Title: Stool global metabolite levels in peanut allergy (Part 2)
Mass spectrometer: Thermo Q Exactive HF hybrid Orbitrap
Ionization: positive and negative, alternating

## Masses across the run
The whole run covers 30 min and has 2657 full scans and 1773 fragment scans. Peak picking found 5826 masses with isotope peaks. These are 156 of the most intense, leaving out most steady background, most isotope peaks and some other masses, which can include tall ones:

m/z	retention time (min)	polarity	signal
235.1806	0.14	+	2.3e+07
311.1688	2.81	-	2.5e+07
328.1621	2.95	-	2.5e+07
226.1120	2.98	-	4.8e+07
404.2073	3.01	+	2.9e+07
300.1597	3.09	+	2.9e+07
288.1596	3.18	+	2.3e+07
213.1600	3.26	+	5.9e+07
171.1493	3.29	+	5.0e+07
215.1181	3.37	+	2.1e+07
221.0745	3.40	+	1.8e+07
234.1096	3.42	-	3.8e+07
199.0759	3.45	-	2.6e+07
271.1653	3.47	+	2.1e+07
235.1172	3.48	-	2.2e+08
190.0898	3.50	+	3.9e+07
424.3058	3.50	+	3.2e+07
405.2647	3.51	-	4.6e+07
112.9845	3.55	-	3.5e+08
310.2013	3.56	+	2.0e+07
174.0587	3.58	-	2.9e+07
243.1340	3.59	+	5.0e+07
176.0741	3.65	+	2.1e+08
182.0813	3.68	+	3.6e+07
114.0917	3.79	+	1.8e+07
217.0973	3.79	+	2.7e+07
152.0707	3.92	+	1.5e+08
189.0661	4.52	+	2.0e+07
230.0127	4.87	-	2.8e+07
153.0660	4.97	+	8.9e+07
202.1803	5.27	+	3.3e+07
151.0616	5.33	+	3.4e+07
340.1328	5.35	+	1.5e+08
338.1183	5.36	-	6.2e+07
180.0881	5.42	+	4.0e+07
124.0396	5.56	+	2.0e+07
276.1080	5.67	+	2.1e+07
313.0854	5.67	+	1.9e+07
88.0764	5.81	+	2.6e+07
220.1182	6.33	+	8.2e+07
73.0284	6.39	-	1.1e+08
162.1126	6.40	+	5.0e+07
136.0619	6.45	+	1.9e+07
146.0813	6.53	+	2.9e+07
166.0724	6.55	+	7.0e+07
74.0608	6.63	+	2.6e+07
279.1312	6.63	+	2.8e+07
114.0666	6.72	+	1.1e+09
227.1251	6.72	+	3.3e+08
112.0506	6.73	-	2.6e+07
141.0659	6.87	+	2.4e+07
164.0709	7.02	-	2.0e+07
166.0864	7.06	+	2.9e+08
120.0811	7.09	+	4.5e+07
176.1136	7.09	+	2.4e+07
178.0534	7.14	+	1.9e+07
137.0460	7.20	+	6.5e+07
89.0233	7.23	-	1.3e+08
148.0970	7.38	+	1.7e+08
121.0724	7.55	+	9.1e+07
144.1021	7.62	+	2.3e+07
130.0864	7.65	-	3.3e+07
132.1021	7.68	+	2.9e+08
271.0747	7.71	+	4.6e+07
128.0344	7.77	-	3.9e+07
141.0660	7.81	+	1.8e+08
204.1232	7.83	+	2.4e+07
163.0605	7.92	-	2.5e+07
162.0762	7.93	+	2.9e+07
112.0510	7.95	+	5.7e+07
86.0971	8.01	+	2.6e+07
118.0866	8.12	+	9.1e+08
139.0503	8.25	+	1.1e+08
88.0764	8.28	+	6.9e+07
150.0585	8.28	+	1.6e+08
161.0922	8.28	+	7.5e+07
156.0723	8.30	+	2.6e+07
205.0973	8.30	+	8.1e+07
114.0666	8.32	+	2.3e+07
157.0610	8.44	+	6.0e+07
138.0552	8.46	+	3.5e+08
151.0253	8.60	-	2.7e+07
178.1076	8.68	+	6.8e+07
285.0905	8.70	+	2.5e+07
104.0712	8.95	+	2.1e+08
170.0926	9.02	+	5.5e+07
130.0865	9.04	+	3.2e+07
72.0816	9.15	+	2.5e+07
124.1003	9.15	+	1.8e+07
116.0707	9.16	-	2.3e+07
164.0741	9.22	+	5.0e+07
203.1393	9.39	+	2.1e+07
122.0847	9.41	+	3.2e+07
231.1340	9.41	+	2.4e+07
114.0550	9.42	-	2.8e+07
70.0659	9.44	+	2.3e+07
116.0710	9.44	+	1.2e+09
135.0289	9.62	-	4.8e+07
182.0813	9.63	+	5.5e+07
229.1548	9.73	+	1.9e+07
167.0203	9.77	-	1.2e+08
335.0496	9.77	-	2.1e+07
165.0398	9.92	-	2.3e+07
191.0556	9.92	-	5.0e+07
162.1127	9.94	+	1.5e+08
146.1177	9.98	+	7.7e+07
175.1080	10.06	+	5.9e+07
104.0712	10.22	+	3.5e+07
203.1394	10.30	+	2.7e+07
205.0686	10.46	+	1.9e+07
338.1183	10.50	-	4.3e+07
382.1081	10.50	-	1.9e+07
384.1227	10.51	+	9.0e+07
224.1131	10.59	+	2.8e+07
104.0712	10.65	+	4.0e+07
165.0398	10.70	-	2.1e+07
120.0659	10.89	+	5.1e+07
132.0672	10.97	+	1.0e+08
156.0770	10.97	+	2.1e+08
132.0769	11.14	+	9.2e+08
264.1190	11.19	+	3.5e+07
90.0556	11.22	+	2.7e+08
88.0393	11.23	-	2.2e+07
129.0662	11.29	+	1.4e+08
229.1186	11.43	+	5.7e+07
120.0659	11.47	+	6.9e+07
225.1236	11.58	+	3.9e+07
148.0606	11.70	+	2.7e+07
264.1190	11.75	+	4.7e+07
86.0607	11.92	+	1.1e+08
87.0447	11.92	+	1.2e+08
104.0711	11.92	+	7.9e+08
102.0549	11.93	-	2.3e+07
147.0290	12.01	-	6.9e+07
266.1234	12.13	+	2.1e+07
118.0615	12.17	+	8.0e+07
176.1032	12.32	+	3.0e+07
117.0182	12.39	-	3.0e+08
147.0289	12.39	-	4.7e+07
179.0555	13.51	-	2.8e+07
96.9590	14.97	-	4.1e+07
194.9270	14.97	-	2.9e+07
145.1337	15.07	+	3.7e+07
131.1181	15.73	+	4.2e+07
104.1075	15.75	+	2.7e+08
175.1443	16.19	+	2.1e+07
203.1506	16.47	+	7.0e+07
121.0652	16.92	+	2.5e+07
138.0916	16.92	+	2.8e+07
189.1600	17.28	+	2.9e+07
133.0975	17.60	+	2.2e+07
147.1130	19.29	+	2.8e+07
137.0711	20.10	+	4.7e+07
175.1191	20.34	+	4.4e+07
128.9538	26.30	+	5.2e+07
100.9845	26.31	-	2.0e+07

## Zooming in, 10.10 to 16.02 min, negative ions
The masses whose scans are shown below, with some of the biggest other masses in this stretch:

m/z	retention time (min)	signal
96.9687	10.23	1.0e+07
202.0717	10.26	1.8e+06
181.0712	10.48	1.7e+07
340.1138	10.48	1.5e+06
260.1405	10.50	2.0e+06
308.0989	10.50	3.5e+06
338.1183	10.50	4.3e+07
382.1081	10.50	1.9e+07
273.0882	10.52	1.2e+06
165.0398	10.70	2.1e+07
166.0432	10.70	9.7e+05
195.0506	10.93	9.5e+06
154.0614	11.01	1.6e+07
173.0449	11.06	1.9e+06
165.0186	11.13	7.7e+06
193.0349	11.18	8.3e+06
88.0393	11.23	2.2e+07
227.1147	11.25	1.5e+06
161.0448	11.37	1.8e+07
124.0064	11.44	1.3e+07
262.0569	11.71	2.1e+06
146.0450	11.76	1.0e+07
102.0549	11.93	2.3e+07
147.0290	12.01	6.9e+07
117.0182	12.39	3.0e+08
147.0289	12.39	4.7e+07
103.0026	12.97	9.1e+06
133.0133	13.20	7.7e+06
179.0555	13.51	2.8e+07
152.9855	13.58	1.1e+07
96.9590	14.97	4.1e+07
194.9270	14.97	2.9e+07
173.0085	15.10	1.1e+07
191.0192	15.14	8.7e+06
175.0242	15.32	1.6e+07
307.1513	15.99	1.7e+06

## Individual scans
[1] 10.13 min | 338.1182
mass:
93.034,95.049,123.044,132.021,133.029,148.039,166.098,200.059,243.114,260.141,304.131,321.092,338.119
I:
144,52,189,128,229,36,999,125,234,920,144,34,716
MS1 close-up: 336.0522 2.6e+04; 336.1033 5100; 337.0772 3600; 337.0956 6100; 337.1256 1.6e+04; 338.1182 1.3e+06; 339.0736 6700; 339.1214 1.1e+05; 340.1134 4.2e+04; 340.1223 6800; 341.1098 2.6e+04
[M-H]- of C15H21N3O4S; best candidate, uncertain: CC1(C)SC(CNC(=O)C(N)c2ccc(O)cc2)NC1C(=O)O. Confidence 0.53. Class: Carboxylic acids and derivatives.
Structure candidates for C15H21N3O4S [M-H]-, most likely first:
CC1(C)SC(CNC(=O)C(N)c2ccc(O)cc2)NC1C(=O)O (53%)
not listed (47%)
Peak formulas, by exact mass:
338.119 C15H20N3O4S- (precursor)
304.131 C15H18N3O4-
260.141 C14H18N3O2-
243.114 C14H15N2O2-
200.059 C11H8N2O2-•
166.098 C8H12N3O-
93.034 C4H3N3-•

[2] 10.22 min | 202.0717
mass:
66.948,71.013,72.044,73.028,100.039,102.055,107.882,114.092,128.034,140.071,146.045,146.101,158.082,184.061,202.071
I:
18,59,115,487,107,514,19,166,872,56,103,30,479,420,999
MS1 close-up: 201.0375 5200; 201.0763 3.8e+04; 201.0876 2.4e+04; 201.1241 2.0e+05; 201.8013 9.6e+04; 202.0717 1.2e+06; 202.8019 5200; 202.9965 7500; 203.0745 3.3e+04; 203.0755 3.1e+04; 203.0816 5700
The ion is C8H12NO5-. Confidence 1.00. Class: Carboxylic acids and derivatives.
Peak formulas, by exact mass:
202.071 C8H12NO5- (precursor)
184.061 C8H10NO4-
158.082 C7H12NO3-
140.071 C7H10NO2-
128.034 C5H6NO3-
114.092 C6H12NO-
102.055 C4H8NO2-

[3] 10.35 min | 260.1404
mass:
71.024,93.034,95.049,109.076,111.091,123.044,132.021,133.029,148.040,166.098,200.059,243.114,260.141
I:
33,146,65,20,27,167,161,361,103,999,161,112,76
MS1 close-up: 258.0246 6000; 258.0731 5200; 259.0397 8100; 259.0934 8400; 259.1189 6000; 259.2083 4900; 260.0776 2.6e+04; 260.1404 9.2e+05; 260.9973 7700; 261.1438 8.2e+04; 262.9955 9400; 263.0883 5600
This mass peaks at the same time as that of scan 1, which has this ion among its fragments, so it may be a piece formed before the scan. Going by this scan only: Best formula C14H19N3O2 as [M-H]-; not identified further.
Peak formulas, by exact mass:
260.141 C14H18N3O2- (precursor)
243.114 C14H15N2O2-
200.059 C11H8N2O2-•
166.098 C8H12N3O-
148.040 C8H6NO2-
93.034 C4H3N3-•

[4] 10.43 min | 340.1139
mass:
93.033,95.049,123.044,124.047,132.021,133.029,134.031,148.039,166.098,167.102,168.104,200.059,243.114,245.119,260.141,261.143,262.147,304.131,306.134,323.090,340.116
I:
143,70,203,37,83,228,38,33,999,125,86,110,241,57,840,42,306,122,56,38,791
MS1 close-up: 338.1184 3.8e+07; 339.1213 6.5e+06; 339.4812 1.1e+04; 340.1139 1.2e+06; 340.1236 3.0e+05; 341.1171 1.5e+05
Candidate ion formulas, none certain: C18H18N3O2S-, score 0.16.

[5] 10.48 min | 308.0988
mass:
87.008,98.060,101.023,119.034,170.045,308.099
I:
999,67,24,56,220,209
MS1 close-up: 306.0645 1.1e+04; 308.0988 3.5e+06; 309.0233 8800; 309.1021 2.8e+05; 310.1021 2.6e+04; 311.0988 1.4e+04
Best ion formula, uncertain: C11H18NO9-. This ion alone may not settle the call.

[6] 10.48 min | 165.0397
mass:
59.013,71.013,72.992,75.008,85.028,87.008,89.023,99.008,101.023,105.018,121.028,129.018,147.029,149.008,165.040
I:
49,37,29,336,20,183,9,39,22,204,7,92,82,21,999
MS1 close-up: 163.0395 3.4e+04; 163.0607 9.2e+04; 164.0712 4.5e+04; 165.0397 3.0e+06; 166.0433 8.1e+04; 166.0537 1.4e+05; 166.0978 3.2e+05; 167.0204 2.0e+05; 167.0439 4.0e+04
The ion is C5H9O6-. This scan alone may not settle the call.

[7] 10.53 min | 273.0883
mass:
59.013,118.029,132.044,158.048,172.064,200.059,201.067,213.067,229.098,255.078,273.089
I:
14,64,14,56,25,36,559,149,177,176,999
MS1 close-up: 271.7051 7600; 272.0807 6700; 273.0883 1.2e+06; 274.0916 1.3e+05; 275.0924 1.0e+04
Best ion formula, uncertain: C14H13N2O4-. Confidence 0.77.
Peak formulas, by exact mass:
273.089 C14H13N2O4- (precursor)
255.078 C14H11N2O3-
229.098 C13H13N2O2-
213.067 C12H9N2O2-
201.067 C11H9N2O2-
118.029 C7H4NO-

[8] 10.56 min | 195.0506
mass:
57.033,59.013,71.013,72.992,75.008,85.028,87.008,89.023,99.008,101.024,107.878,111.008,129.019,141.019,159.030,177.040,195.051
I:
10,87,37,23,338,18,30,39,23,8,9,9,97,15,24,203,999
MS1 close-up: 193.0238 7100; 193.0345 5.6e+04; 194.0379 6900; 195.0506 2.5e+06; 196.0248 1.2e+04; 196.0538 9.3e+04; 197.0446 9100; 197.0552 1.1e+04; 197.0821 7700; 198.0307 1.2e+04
Formula C6H12O7, ion [M-H]-. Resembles Gluconic acid (O=C(O)C(O)C(O)C(O)C(O)CO) but not peak for peak; possibly an isomer. (Organic oxygen compounds > Organooxygen compounds).
Peak formulas, by exact mass:
195.051 C6H11O7- (precursor)
177.040 C6H9O6-
159.030 C6H7O5-
129.019 C5H5O4-
89.023 C3H5O3-
87.008 C3H3O3-
75.008 C2H3O3-
59.013 C2H3O2-

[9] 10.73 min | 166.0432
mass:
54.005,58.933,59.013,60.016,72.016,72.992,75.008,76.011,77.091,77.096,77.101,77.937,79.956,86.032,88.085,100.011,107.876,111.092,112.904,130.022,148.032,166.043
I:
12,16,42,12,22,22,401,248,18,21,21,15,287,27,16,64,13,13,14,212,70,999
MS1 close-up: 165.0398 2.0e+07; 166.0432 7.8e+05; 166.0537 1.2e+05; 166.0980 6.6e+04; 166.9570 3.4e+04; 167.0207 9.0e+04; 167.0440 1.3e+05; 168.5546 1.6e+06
Losses from the precursor: H2O to 148.032, 2 H2O to 130.022.

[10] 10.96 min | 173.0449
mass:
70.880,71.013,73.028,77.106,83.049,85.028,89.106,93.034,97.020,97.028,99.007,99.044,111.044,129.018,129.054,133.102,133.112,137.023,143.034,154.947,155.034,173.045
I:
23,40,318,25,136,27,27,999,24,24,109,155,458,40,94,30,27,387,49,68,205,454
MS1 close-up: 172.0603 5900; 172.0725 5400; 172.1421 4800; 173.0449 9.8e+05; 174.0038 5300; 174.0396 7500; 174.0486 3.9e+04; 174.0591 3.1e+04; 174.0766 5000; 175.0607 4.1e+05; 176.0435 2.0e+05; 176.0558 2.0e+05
Best ion formula, uncertain: C7H9O5-. This spectrum alone may not be enough to confirm it.

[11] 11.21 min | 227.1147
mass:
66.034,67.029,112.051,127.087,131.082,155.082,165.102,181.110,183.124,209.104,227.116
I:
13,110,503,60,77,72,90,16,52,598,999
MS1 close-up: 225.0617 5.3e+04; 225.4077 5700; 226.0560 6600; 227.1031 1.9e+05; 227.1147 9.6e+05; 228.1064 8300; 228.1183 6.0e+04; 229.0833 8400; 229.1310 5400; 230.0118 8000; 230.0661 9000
Losses from the precursor: H2O to 209.104. Fragments with one fitting formula: 131.082 C5H11N2O2-.

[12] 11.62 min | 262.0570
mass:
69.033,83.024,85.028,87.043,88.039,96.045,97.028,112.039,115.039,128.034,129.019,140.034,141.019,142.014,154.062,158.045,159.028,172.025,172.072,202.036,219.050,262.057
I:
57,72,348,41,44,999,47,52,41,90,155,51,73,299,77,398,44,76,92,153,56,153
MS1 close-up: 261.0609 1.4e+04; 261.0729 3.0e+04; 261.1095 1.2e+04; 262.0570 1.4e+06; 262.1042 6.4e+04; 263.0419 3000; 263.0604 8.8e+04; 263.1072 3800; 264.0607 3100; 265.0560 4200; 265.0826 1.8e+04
Losses from the precursor: C2H4O2 to 202.036. Fragments with one fitting formula: 142.014 C5H4NO4-, 83.024 C3H3N2O-.

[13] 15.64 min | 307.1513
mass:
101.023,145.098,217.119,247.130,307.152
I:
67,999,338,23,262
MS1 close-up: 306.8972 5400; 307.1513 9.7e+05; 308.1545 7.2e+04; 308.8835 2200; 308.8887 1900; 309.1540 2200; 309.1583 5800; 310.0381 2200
[M-H]- of C12H24N2O7; best candidate, uncertain: fructosyl-lysine, NC(CCCCNCC(=O)C(O)C(O)C(O)CO)C(=O)O. Confidence 0.64. Class: Carboxylic acids and derivatives.
Structure candidates for C12H24N2O7 [M-H]-, most likely first:
fructosyl-lysine, NC(CCCCNCC(=O)C(O)C(O)C(O)CO)C(=O)O (64%)
not listed (36%)
Peak formulas, by exact mass:
307.152 C12H23N2O7- (precursor)
217.119 C9H17N2O4-
145.098 C6H13N2O2-

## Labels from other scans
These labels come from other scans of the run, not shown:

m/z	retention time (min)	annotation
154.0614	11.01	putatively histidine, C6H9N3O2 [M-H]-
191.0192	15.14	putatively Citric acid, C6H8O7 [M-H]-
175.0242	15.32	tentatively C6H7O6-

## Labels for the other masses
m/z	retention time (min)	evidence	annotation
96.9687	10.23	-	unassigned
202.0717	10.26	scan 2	C8H12NO5-
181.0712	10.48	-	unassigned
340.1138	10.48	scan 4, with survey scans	probably an isotope peak of 338.1183
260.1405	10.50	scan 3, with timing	C14H18N3O2-, probably an in-source fragment of the molecule that gives 338.1183 (tentatively CC1(C)SC(CNC(=O)C(N)c2ccc(O)cc2)NC1C(=O)O)
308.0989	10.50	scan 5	tentatively C11H18NO9-
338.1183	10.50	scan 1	tentatively CC1(C)SC(CNC(=O)C(N)c2ccc(O)cc2)NC1C(=O)O, C15H21N3O4S [M-H]-
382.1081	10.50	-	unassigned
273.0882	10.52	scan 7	tentatively C14H13N2O4-
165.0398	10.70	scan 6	probably C5H9O6-
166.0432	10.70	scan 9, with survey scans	probably an isotope peak of 165.0398
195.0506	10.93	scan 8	tentatively Gluconic acid or an isomer, C6H12O7 [M-H]-
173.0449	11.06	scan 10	tentatively C7H9O5-
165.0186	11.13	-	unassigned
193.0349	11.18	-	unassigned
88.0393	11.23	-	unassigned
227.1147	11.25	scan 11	unassigned
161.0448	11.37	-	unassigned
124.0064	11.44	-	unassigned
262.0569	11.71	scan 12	unassigned
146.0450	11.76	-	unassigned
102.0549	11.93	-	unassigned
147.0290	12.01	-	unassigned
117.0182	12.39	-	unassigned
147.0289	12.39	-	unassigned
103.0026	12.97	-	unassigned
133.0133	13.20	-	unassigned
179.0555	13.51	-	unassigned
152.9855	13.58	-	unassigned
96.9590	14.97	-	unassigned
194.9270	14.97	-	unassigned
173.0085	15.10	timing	probably [M-H-H2O]- of the molecule that gives 191.0192 (putatively Citric acid)
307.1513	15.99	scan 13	tentatively fructosyl-lysine, C12H24N2O7 [M-H]-

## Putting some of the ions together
- At 10.50 min, 2 masses probably come from one molecule, tentatively CC1(C)SC(CNC(=O)C(N)c2ccc(O)cc2)NC1C(=O)O (C15H21N3O4S): 338.1183 [M-H]- and 260.1405 fragment.
- At 15.14 min, 2 masses probably come from one molecule, putatively Citric acid (C6H8O7): 191.0192 [M-H]- and 173.0085 [M-H-H2O]-.